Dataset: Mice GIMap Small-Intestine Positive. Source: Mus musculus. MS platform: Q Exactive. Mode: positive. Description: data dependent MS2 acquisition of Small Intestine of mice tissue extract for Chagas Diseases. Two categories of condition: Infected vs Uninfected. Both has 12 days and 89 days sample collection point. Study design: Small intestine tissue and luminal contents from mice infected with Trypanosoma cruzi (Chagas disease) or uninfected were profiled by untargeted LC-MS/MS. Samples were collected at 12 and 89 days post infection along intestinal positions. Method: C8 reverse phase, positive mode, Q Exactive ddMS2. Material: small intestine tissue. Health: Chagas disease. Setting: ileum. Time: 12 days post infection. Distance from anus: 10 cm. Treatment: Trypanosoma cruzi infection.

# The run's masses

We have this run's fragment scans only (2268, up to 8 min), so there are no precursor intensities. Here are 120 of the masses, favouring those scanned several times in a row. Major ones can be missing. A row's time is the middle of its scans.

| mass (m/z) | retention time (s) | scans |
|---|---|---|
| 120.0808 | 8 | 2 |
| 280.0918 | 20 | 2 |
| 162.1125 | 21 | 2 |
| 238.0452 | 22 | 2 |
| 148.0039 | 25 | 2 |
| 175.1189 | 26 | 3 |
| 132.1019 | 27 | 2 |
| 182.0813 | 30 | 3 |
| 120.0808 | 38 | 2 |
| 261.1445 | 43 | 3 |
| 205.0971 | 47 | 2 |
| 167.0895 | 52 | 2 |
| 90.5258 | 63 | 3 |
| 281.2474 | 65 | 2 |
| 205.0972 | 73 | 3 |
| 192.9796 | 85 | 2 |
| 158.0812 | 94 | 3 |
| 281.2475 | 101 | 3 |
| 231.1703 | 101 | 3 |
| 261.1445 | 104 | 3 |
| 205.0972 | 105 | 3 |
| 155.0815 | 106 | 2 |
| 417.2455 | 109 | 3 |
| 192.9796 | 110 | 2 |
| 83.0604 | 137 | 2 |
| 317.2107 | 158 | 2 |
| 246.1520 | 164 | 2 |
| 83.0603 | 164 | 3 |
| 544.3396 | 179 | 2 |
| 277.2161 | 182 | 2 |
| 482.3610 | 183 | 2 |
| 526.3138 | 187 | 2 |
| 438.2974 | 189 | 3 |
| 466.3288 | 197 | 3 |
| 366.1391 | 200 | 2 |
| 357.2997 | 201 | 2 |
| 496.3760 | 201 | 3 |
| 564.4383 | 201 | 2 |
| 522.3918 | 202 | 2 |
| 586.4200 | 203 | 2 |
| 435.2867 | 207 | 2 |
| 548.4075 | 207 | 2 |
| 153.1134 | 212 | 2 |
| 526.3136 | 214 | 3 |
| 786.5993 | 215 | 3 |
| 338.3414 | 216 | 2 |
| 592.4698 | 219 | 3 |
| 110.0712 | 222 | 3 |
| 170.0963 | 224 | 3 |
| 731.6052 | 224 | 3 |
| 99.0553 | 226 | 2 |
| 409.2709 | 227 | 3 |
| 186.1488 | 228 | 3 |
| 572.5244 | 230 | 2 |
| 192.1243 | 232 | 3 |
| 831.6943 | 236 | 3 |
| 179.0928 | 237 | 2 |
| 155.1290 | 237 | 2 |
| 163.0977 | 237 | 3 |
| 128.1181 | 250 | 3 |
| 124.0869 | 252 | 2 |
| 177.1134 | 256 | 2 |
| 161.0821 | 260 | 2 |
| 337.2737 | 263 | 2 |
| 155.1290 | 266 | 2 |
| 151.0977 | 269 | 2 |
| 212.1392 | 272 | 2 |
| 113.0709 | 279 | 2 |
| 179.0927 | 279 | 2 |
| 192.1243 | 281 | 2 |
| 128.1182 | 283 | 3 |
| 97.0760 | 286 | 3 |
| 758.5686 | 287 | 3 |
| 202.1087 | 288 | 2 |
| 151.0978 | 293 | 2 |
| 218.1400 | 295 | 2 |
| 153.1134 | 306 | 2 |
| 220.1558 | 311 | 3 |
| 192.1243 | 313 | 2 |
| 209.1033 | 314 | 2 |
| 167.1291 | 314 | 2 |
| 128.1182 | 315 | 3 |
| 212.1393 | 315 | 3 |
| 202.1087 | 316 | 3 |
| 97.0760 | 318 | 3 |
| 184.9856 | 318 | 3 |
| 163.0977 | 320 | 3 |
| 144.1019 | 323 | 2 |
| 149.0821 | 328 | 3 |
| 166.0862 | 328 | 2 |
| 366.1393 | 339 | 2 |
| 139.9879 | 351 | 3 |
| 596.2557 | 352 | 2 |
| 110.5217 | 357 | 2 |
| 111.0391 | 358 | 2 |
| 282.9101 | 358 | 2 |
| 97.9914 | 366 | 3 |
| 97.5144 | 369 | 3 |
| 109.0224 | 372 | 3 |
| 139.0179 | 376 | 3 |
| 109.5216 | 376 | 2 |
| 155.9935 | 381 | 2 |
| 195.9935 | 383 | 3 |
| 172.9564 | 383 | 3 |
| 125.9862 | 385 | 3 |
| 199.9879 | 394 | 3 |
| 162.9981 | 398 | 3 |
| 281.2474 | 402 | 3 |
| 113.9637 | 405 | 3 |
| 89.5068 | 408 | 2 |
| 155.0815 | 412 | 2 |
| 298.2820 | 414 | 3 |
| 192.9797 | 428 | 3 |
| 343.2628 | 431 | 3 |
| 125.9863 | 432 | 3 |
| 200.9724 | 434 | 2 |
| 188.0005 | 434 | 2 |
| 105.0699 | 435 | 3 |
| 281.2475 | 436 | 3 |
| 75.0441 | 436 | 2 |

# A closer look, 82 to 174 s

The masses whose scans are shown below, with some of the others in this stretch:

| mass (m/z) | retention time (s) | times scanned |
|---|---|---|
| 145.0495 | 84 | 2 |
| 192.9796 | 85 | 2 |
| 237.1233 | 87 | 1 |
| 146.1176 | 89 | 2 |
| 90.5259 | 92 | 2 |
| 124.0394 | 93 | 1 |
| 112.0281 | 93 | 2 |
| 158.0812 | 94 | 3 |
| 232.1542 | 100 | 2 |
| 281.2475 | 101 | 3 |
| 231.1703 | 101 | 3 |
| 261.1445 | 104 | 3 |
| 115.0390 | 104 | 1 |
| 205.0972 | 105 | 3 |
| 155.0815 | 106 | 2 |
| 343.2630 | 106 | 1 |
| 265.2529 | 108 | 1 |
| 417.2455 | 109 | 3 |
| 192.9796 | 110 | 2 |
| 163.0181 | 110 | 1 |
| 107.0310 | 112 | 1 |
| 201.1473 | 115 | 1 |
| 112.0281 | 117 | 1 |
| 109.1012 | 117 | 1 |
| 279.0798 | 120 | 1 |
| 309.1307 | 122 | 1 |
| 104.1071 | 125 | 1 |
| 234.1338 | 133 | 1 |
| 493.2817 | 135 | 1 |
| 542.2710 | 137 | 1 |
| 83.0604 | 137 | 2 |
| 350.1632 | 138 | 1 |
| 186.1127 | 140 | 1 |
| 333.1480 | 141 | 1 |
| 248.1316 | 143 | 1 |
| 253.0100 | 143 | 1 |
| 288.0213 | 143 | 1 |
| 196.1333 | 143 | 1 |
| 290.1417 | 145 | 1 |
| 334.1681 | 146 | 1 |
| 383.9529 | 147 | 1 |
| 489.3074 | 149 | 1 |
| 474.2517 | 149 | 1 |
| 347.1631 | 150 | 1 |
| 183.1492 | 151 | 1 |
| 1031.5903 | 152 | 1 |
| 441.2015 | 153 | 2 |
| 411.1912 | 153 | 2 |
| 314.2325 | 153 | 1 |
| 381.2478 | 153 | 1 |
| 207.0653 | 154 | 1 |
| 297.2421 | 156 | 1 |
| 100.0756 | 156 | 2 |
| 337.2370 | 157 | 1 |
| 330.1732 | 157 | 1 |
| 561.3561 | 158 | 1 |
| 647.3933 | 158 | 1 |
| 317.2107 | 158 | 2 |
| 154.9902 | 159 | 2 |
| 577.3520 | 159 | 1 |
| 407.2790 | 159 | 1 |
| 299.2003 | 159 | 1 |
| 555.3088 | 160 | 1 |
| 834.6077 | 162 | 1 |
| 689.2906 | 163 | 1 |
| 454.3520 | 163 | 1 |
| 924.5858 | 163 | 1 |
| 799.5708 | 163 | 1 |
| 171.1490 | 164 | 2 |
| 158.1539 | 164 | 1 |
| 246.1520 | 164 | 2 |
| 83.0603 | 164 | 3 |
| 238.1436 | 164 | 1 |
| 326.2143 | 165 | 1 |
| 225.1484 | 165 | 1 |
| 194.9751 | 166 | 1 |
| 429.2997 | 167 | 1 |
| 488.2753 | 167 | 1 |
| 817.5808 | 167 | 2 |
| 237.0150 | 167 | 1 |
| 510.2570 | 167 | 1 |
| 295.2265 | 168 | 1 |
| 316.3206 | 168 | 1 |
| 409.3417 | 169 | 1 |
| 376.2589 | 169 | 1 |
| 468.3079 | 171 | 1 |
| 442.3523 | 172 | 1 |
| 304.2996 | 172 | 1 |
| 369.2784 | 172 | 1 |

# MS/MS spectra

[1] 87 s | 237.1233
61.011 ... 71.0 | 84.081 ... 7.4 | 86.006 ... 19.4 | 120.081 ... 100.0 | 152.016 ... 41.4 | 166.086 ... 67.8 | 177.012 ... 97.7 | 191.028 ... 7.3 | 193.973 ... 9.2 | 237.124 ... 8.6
C12H17N2O3+; most likely C12H16N2O3 as [M+H]+. No structure assigned.

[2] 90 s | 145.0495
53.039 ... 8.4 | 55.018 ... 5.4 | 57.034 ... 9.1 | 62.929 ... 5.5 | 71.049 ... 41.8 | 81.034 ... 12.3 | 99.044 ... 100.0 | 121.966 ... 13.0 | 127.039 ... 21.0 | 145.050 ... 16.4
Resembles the [M+H]+ spectrum of 5-Hydroxymethyl-2-furancarboxaldehyde (O=Cc1ccc(CO)o1, m/z 127.0390); the precursor differs by +H2O. (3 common, 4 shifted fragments) That gives C6H9O4+. Suggests water added: a hydrated form, or a less dehydrated ion of the same compound. The formula is firmer than the structure.
Peak assignments:
53.039: C4H5+ loss of C2H4O4
57.034: C3H5O+ loss of C3H4O3
71.049: C4H7O+ loss of C2H2O3
81.034: C5H5O+ loss of CH2O2 + H2O
99.044: C5H7O2+ loss of CH2O2
127.039: C6H7O3+ loss of H2O
145.050: C6H9O4+ precursor

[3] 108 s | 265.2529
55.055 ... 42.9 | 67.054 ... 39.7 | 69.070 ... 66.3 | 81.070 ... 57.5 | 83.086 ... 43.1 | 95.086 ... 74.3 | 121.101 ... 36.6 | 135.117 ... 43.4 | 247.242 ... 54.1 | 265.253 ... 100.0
C18H34O2, seen as [M+H-H2O]+: FA 18:1.
Peak assignments:
55.055: C4H7+
67.054: C5H7+
69.070: C5H9+
81.070: C6H9+
83.086: C6H11+
95.086: C7H11+
121.101: C9H13+
135.117: C10H15+
247.242: C18H31+ loss of H2O
265.253: C18H33O+ precursor

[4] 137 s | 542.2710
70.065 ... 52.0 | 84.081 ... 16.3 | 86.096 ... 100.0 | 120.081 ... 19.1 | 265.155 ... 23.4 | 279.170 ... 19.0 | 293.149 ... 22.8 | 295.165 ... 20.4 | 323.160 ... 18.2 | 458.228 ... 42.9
C25H40N3O10+; most likely C25H39N3O10 as [M+H]+. No structure assigned. Confidence 0.91. Class: Carboxylic acids and derivatives.
Peak assignments:
70.065: C4H8N+
84.081: C5H10N+
86.096: C5H12N+
120.081: C8H10N+
265.155: C14H21N2O3+
279.170: C15H23N2O3+
293.149: C15H21N2O4+
295.165: C15H23N2O4+
323.160: C16H23N2O5+
458.228: C24H32N3O6+
Chance of each structure for C25H39N3O10 [M+H]+:
CCC(C)C(NC(=O)C(NCC(=O)C(O)C(O)C(O)CO)C(C)O)C(=O)NC(Cc1ccccc1)C(=O)O (in silico), p=0.17
other, p=0.83

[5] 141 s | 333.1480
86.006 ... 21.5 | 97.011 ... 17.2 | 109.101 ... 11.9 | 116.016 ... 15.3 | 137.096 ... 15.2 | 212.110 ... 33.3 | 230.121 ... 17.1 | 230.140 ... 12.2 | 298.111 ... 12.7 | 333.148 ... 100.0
Best ion formula, uncertain: C14H25N2O5S+. Confidence 0.84.
Peak assignments:
86.006: C3H4NS+
97.011: C5H5S+
109.101: C8H13+
116.016: C4H6NOS+
137.096: C9H13O+
212.110: C11H18NOS+
230.121: C11H20NO2S+
230.140: C11H20NO4+
298.111: C14H20NO4S+ loss of H2O + NH3
333.148: C14H25N2O5S+ precursor

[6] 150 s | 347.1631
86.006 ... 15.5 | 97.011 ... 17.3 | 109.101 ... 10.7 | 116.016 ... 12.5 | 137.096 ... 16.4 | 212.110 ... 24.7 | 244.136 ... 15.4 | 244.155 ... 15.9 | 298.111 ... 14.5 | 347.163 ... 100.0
Formula C15H26N2O5S ([M+H]+), rings plus double bonds: 4. No structure assigned.
Peak assignments:
86.006: C3H4NS+
97.011: C5H5S+
109.101: C8H13+
116.016: C4H6NOS+
137.096: C9H13O+
212.110: C11H18NOS+
244.136: C12H22NO2S+
244.155: C12H22NO4+
298.111: C14H20NO4S+
347.163: C15H27N2O5S+ precursor

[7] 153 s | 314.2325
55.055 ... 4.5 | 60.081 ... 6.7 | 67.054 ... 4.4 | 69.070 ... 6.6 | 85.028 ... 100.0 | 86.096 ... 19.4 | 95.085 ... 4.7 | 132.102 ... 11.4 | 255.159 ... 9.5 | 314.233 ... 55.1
Lipid: CAR 10:1 (C17H31NO4, [M+H]+).
Peak assignments:
55.055: C4H7+
60.081: C3H10N+
67.054: C5H7+
69.070: C5H9+
85.028: C4H5O2+
86.096: C5H12N+
95.085: C7H11+
132.102: C6H14NO2+
255.159: C14H23O4+ loss of C3H9N
314.233: C17H32NO4+ precursor

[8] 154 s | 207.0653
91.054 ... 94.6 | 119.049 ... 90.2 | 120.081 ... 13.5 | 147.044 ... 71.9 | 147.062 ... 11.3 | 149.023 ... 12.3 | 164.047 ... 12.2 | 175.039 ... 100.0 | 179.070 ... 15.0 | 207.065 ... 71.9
Precursor ion composition C11H11O4+; no structure assigned.
Peak assignments:
91.054: C7H7+
119.049: C8H7O+ loss of C3H4O3
147.044: C9H7O2+ loss of C2H4O2
149.023: C8H5O3+ loss of C3H6O
164.047: C9H8O3+•
175.039: C10H7O3+ loss of CH4O
179.070: C10H11O3+ loss of CO
207.065: C11H11O4+ precursor

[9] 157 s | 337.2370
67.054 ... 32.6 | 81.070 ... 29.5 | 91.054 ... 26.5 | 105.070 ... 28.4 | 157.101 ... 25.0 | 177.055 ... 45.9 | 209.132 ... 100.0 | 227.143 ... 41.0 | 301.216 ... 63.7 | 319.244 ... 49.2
C20H33O4+; most likely C20H32O4 as [M+H]+. No structure assigned. Confidence 0.74.
Peak assignments:
67.054: C5H7+
81.070: C6H9+
91.054: C7H7+
105.070: C8H9+
157.101: C12H13+
177.055: C10H9O3+
301.216: C20H29O2+ loss of 2 H2O

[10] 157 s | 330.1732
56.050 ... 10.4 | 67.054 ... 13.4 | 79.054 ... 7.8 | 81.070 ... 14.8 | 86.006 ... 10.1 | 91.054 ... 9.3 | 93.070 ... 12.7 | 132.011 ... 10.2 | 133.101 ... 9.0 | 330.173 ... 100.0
Composition C16H28NO4S+; not identified further. This scan alone may not settle the call. Confidence 0.93.
Peak assignments:
56.050: C3H6N+
67.054: C5H7+
79.054: C6H7+
81.070: C6H9+
86.006: C3H4NS+
91.054: C7H7+
93.070: C7H9+
132.011: C4H6NO2S+
133.101: C10H13+
330.173: C16H28NO4S+ precursor

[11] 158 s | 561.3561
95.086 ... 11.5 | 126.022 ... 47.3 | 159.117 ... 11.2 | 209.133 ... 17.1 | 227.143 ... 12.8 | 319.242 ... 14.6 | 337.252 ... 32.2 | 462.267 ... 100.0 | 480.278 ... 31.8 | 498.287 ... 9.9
C28H53N2O7S+; most likely C28H49NO7S as [M+NH4]+. No structure assigned. Confidence 0.85. Class: Steroids and steroid derivatives.
Peak assignments:
95.086: C7H11+
126.022: C2H8NO3S+
159.117: C12H15+
227.143: C16H19O+
319.242: C16H35N2O2S+
337.252: C16H37N2O3S+
462.267: C26H40NO4S+
480.278: C26H42NO5S+
498.287: C26H44NO6S+
Chance of each structure for C28H49NO7S [M+NH4]+:
CCOC1CCC2(C)C(C1)CC(O)C1C2CC(O)C2(C)C(C(C)CCC(=O)NCCS(=O)(=O)O)CCC12 (in silico), p=0.07
CCOC1CC2CC(O)CCC2(C)C2CC(O)C3(C)C(C(C)CCC(=O)NCCS(=O)(=O)O)CCC3C12 (in silico), p=0.06
other, p=0.87

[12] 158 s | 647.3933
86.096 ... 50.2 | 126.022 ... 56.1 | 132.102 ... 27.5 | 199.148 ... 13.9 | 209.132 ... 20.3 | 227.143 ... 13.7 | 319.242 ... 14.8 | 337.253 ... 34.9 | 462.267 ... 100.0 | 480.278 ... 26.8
Low-mass fragments fit 132.102 C6H14NO2+, 86.096 C5H12N+. Often a marker: 86.096 (leucine or isoleucine immonium); isomers are possible.

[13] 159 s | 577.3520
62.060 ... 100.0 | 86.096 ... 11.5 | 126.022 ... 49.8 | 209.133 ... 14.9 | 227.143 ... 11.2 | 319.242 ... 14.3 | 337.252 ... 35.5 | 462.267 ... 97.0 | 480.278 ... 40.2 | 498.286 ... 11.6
Best ion formula, uncertain: C28H53N2O8S+. Confidence 0.69.
Peak assignments:
62.060: C2H8NO+
86.096: C5H12N+
126.022: C2H8NO3S+
209.133: C16H17+
227.143: C16H19O+
319.242: C16H35N2O2S+
337.252: C16H37N2O3S+
462.267: C26H40NO4S+
480.278: C26H42NO5S+
Chance of each structure for C28H49NO8S [M+NH4]+:
CC(CCC(=O)NCCS(=O)(=O)O)C1CCC2C3C(O)CC4CC(OCCO)CCC4(C)C3CC(O)C12C (in silico), p=0.12
other, p=0.88

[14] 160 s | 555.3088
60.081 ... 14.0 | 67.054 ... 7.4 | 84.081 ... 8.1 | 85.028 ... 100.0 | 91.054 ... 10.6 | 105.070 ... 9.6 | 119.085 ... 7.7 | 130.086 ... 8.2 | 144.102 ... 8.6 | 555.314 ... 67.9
Ranked ion formulas (unconfirmed): C28H47N2O7S+, score 0.17. Low-mass fragments fit 144.102 C7H14NO2+, 130.086 C6H12NO2+, 119.085 C9H11+, 105.070 C8H9+, 91.054 C7H7+, 85.028 C4H5O2+, 84.081 C5H10N+, 67.054 C5H7+, 60.081 C3H10N+. Often a marker: 85.028 (the acylcarnitine marker); isomers are possible.

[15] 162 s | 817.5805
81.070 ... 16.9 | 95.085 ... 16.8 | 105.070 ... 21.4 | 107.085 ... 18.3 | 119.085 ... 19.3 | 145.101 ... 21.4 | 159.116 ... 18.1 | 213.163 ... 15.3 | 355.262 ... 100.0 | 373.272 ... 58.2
Composition C48H81O10+; not identified further. Confidence 1.00. Class: Steroids and steroid derivatives.
Peak assignments:
81.070: C6H9+
95.085: C7H11+
105.070: C8H9+
107.085: C8H11+
119.085: C9H11+
145.101: C11H13+
159.116: C12H15+
213.163: C16H21+

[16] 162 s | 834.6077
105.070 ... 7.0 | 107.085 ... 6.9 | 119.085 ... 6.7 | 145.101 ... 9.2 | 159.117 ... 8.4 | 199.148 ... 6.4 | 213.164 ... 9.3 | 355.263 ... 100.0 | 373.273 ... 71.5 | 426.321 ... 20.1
[2M+NH4]+ of C24H40O5; best candidate, uncertain: cholic acid, CC(CCC(=O)O)C1CCC2C3C(O)CC4CC(O)CCC4(C)C3CC(O)C12C. Confidence 0.50. Class: Steroids and steroid derivatives. Another ion of the same compound would help confirm this.
Peak assignments:
105.070: C8H9+
107.085: C8H11+
119.085: C9H11+
145.101: C11H13+
159.117: C12H15+
199.148: C15H19+
213.164: C16H21+
355.263: C24H35O2+
373.273: C24H37O3+
426.321: C24H44NO5+

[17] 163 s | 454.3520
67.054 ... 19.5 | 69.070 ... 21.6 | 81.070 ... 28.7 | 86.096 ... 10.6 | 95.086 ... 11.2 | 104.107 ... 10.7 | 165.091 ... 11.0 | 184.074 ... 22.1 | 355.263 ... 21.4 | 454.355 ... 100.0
Low-mass fragments fit 104.107 C5H14NO+, 95.086 C7H11+, 86.096 C5H12N+, 81.070 C6H9+, 69.070 C5H9+, 67.054 C5H7+. Often a marker: 104.107 (choline); isomers are possible.

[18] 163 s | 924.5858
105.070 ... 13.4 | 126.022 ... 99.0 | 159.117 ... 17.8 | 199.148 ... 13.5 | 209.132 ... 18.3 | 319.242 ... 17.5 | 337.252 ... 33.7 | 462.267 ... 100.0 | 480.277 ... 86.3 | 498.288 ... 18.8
Low-mass fragments fit 159.117 C12H15+, 105.070 C8H9+.

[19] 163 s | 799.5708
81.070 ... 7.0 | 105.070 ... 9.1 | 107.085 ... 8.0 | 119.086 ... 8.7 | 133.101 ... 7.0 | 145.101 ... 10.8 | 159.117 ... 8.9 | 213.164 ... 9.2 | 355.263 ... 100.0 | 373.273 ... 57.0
Low-mass fragments fit 159.117 C12H15+, 145.101 C11H13+, 133.101 C10H13+, 119.086 C9H11+, 107.085 C8H11+, 105.070 C8H9+, 81.070 C6H9+.

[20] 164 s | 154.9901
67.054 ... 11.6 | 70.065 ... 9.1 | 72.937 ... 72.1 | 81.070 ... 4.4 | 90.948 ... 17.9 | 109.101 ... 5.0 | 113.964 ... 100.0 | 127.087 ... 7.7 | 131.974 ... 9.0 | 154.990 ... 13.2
Probably not a sample metabolite as such: iron adduct ion, FeC4H7N2O+. Confidence 0.91.

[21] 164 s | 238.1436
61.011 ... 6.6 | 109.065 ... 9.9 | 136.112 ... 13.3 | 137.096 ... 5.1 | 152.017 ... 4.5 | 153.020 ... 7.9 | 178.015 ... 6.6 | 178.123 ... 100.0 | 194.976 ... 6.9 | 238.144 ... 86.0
C13H20NO3+; most likely C13H19NO3 as [M+H]+. No structure assigned. Confidence 0.84.
Peak assignments:
109.065: C7H9O+
136.112: C9H14N+
137.096: C9H13O+
178.123: C11H16NO+ loss of C2H4O2
238.144: C13H20NO3+ precursor

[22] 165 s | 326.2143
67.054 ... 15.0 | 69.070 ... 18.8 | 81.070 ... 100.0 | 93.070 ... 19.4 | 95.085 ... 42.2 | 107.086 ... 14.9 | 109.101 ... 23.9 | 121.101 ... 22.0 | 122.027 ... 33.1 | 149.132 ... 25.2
Likely S-farnesylcysteine, CC(C)=CCCC(C)=CCCC(C)=CCSCC(N)C(=O)O (C18H31NO2S, [M+H]+). Confidence 0.70. Class: Prenol lipids.
Peak assignments:
67.054: C5H7+
69.070: C5H9+ (piece *CC=C(C)C)
81.070: C6H9+
93.070: C7H9+
95.085: C7H11+
107.086: C8H11+
109.101: C8H13+
121.101: C9H13+
122.027: C3H8NO2S+
149.132: C11H17+
Chance of each structure for C18H31NO2S [M+H]+:
S-farnesylcysteine, CC(C)=CCCC(C)=CCCC(C)=CCSCC(N)C(=O)O, p=0.70
CC(C)=CCCC(C)=CCCC(C)=CCNC(CS)C(=O)O, p=0.08
other, p=0.22

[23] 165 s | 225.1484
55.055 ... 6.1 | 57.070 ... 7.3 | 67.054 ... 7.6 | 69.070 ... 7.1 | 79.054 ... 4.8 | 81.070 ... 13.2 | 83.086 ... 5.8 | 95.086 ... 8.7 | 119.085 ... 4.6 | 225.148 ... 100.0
Low-mass fragments fit 119.085 C9H11+, 95.086 C7H11+, 83.086 C6H11+, 81.070 C6H9+, 79.054 C6H7+, 69.070 C5H9+, 67.054 C5H7+, 57.070 C4H9+, 55.055 C4H7+.

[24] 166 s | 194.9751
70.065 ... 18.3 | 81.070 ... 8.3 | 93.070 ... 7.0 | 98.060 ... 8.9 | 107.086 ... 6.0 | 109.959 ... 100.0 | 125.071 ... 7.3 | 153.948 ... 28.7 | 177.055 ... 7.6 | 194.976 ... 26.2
Unknown.

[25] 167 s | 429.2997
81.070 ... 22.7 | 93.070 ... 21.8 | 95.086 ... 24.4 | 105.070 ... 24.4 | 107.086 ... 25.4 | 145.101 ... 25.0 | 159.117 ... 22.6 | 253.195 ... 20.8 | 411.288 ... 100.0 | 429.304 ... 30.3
Composition C27H41O4+; not identified further. Confidence 1.00. Class: Steroids and steroid derivatives.
Peak assignments:
81.070: C6H9+
93.070: C7H9+
95.086: C7H11+
105.070: C8H9+
107.086: C8H11+
145.101: C11H13+
159.117: C12H15+
253.195: C19H25+
411.288: C27H39O3+ loss of H2O
429.304: C27H41O4+ precursor

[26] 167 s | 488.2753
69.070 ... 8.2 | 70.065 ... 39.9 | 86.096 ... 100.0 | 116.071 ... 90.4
Best ion formula, uncertain: C26H38N3O6+. Confidence 0.88. Class: Carboxylic acids and derivatives.
Peak assignments:
69.070: C5H9+
70.065: C4H8N+
86.096: C5H12N+
116.071: C5H10NO2+

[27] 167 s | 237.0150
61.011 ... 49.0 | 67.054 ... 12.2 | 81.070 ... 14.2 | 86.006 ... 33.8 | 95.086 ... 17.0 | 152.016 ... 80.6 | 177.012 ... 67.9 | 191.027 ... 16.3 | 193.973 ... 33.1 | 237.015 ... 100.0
[M+H]+ of C10H8N2OS2; best candidate, uncertain: 2-(4,5-dihydro-1,3-thiazol-2-yl)-1,3-benzothiazol-6-ol, Oc1ccc2nc(C3=NCCS3)sc2c1. Confidence 0.51. Class: Benzothiazoles.
Peak assignments:
61.011: C2H5S+
86.006: C3H4NS+
152.016: C7H6NOS+ loss of C3H3NS
177.012: C8H5N2OS+ loss of C2H4S
191.027: C9H7N2OS+ loss of CH2S
237.015: C10H9N2OS2+ precursor
Chance of each structure for C10H8N2OS2 [M+H]+:
2-(4,5-dihydro-1,3-thiazol-2-yl)-1,3-benzothiazol-6-ol, Oc1ccc2nc(C3=NCCS3)sc2c1, p=0.51
2-(4,5-dihydro-1,3-thiazol-2-yl)-1,2-benzothiazol-3-one, O=c1c2ccccc2sn1C1=NCCS1, p=0.04
2-(4,5-dihydro-1,3-thiazol-2-yl)-1,3-benzothiazol-4-ol, Oc1cccc2sc(C3=NCCS3)nc12, p=0.04
other, p=0.41

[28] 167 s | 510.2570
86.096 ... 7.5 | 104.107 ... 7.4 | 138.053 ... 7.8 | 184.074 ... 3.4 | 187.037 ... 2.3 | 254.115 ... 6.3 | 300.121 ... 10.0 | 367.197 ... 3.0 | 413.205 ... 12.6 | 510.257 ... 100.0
C26H37N3NaO6+; most likely C26H37N3O6 as [M+Na]+. No structure assigned. Confidence 0.80.
Peak assignments:
86.096: C5H12N+
104.107: C5H14NO+
138.053: C5H9NNaO2+
187.037: C9H8NaO3+
254.115: C14H17NNaO2+
300.121: C15H19NNaO4+
413.205: C21H30N2NaO5+ loss of C5H7NO
510.257: C26H37N3NaO6+ precursor

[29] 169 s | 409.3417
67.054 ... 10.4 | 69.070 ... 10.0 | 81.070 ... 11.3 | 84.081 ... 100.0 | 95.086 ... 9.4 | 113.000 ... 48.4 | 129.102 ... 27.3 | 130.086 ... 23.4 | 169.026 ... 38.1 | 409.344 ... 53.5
Likely the lipid FA 18:2 amide of lysine (C24H44N2O3, [M+H]+). Confidence 0.72.
Peak assignments:
67.054: C5H7+
69.070: C5H9+
81.070: C6H9+
84.081: C5H10N+
95.086: C7H11+
129.102: C6H13N2O+
130.086: C6H12NO2+
409.344: C24H45N2O3+ precursor

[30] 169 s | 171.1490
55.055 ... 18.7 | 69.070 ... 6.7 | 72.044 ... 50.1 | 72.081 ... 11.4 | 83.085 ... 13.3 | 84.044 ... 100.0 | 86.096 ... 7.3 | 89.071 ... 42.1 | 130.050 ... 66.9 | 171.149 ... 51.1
Best ion formula, uncertain: C9H19N2O+. Confidence 0.57.
Peak assignments:
55.055: C4H7+
69.070: C5H9+
72.044: C3H6NO+ loss of C6H13N
72.081: C4H10N+ loss of C5H9NO
83.085: C6H11+ loss of C3H8N2O
84.044: C4H6NO+ loss of C5H13N
86.096: C5H12N+ loss of C4H7NO
89.071: C3H9N2O+ loss of C6H10
171.149: C9H19N2O+ precursor

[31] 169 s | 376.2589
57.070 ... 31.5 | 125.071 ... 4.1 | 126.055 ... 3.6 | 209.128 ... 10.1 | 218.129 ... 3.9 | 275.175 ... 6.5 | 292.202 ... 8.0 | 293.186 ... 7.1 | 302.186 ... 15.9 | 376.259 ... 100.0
Likely CC(C)(C)C(=O)Nc1cc(NC(=O)C(C)(C)C)cc(NC(=O)C(C)(C)C)c1 (C21H33N3O3, [M+H]+). Confidence 0.75. Class: Benzene and substituted derivatives.
Peak assignments:
57.070: C4H9+ (piece *C(C)(C)C)
125.071: C6H9N2O+
126.055: C6H8NO2+
209.128: C11H17N2O2+
218.129: C12H16N3O+
275.175: C16H23N2O2+ (piece *c1cc(NC(=O)C(C)(C)C)cc(NC(=O)C(C)(C)C)c1)
292.202: C16H26N3O2+ (piece *Nc1cc(NC(=O)C(C)(C)C)cc(NC(=O)C(C)(C)C)c1)
293.186: C16H25N2O3+ loss of C5H9N
302.186: C17H24N3O2+ loss of C4H10O
376.259: C21H34N3O3+ precursor
Chance of each structure for C21H33N3O3 [M+H]+:
CC(C)(C)C(=O)Nc1cc(NC(=O)C(C)(C)C)cc(NC(=O)C(C)(C)C)c1, p=0.75
other, p=0.25

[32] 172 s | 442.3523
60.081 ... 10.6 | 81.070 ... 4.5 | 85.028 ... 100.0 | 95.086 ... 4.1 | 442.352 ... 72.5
[M+H]+ of CAR 18:1;O, C25H47NO5 (rule-based lipid annotation).
Peak assignments:
60.081: C3H10N+
81.070: C6H9+
85.028: C4H5O2+
95.086: C7H11+
442.352: C25H48NO5+ precursor

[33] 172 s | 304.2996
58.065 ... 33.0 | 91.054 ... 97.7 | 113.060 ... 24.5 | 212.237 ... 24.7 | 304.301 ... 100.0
Benzododecinium, CCCCCCCCCCCC[N+](C)(C)Cc1ccccc1 or a close isomer (C21H38N, [M]+). Confidence 0.96. Class: Benzene and substituted derivatives.
Peak assignments:
58.065: C3H8N+
91.054: C7H7+
212.237: C14H30N+ loss of C7H8
304.301: C21H38N+ precursor

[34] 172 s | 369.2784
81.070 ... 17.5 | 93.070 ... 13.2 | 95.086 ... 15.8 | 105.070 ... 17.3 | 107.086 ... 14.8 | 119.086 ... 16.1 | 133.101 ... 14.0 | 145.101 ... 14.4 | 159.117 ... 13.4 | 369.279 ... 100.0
Composition C25H37O2+; not identified further. Confidence 0.99. Class: Steroids and steroid derivatives.
Peak assignments:
81.070: C6H9+
93.070: C7H9+
95.086: C7H11+
105.070: C8H9+
107.086: C8H11+
119.086: C9H11+
133.101: C10H13+
145.101: C11H13+
159.117: C12H15+
369.279: C25H37O2+ precursor

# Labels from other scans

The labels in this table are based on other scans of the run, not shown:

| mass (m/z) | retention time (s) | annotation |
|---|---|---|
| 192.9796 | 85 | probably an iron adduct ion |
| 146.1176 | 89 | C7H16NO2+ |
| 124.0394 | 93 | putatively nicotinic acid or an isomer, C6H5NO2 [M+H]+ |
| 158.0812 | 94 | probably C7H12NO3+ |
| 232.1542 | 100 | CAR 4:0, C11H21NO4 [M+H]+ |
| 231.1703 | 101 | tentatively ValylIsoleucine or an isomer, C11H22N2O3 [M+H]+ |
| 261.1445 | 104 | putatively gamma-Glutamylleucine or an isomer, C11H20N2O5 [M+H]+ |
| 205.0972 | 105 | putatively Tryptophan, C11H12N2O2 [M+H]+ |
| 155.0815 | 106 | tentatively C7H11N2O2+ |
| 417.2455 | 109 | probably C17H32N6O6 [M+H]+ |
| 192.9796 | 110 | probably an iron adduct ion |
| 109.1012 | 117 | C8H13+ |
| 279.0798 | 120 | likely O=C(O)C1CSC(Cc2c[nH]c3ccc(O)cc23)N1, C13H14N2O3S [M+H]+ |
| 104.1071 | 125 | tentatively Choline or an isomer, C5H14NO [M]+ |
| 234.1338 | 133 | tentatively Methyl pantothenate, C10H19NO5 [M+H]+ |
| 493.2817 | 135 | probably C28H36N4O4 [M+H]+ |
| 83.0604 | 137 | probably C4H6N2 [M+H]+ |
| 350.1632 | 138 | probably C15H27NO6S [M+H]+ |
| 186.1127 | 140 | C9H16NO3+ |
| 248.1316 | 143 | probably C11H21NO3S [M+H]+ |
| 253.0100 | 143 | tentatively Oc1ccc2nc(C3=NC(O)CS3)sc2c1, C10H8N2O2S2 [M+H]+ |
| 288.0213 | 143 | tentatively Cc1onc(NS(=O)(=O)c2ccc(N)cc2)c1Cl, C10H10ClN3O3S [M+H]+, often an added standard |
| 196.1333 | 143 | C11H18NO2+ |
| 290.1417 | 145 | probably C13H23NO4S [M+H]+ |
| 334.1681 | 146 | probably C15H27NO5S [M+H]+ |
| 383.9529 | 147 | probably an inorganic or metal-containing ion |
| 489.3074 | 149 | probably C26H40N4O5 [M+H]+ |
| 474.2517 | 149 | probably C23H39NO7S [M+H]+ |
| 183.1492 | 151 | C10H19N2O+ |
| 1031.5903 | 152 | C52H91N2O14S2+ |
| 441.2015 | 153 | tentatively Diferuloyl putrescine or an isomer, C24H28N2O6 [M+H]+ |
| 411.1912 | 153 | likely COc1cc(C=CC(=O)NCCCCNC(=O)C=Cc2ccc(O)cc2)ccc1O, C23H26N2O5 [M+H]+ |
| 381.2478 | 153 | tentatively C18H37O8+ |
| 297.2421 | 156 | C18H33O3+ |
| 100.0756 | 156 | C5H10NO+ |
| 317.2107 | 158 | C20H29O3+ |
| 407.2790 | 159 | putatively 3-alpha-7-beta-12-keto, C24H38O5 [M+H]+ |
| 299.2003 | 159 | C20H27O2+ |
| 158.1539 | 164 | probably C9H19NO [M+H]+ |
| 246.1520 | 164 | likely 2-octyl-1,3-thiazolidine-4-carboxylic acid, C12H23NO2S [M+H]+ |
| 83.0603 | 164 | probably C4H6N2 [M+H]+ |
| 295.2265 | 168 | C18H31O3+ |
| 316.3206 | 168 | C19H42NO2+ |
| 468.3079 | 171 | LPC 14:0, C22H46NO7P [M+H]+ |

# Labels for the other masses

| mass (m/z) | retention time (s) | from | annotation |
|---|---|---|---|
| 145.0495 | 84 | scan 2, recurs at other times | C6H9O4+ (perhaps background, or a peak's tail) |
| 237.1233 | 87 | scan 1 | probably C12H16N2O3 [M+H]+ |
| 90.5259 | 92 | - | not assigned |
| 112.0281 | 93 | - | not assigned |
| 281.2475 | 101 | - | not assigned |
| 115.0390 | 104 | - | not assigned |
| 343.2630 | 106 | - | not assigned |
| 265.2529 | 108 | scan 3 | putatively FA 18:1, C18H34O2 [M+H-H2O]+ |
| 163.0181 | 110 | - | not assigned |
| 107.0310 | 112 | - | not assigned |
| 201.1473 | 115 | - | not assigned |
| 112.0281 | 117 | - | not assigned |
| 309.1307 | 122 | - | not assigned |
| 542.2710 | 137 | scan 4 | probably C25H39N3O10 [M+H]+ |
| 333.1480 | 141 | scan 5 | tentatively C14H25N2O5S+ |
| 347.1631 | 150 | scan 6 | probably C15H26N2O5S [M+H]+ |
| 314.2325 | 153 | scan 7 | CAR 10:1, C17H31NO4 [M+H]+ |
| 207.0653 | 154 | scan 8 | C11H11O4+ |
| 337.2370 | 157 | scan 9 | probably C20H32O4 [M+H]+ |
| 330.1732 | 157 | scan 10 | probably C16H28NO4S+ |
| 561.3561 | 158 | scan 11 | probably C28H49NO7S [M+NH4]+ |
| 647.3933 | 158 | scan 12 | not assigned |
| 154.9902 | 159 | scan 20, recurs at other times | probably an iron adduct ion (perhaps background, or a peak's tail) |
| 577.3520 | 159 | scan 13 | tentatively C28H53N2O8S+ |
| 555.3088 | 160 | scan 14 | not assigned |
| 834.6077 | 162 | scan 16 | tentatively cholic acid, C24H40O5 [2M+NH4]+ |
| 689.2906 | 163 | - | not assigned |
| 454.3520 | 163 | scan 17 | not assigned |
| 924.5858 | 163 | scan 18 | not assigned |
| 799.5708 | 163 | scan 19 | not assigned |
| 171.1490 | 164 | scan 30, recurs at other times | tentatively C9H19N2O+ (perhaps background, or a peak's tail) |
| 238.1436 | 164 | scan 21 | probably C13H19NO3 [M+H]+ |
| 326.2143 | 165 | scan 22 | likely S-farnesylcysteine, C18H31NO2S [M+H]+ |
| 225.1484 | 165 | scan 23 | not assigned |
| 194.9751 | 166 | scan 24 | not assigned |
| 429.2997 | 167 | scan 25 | C27H41O4+ |
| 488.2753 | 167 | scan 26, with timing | probably [M+H]+ of the molecule that gives 510.2570 (C26H37N3O6) |
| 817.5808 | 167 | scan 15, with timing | probably [2M+H]+ of the molecule that gives 834.6077 (tentatively cholic acid) |
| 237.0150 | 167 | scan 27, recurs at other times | tentatively 2-(4,5-dihydro-1,3-thiazol-2-yl)-1,3-benzothiazol-6-ol, C10H8N2OS2 [M+H]+ (perhaps background, or a peak's tail) |
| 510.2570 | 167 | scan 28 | probably C26H37N3O6 [M+Na]+ |
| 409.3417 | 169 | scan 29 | likely FA 18:2 amide of lysine, C24H44N2O3 [M+H]+ |
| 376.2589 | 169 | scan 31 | likely CC(C)(C)C(=O)Nc1cc(NC(=O)C(C)(C)C)cc(NC(=O)C(C)(C)C)c1, C21H33N3O3 [M+H]+, usually a lab contaminant |
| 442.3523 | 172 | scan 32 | CAR 18:1;O, C25H47NO5 [M+H]+ |
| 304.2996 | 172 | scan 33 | Benzododecinium or an isomer, C21H38N [M]+, usually a lab contaminant |
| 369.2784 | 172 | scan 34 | C25H37O2+ |

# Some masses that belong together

- At 162 s, 2 masses probably come from one molecule, tentatively cholic acid (C24H40O5): 834.6077 [2M+NH4]+ and 817.5808 [2M+H]+.
- At 167 s, 2 masses probably come from one molecule, C26H37N3O6: 510.2570 [M+Na]+ and 488.2753 [M+H]+.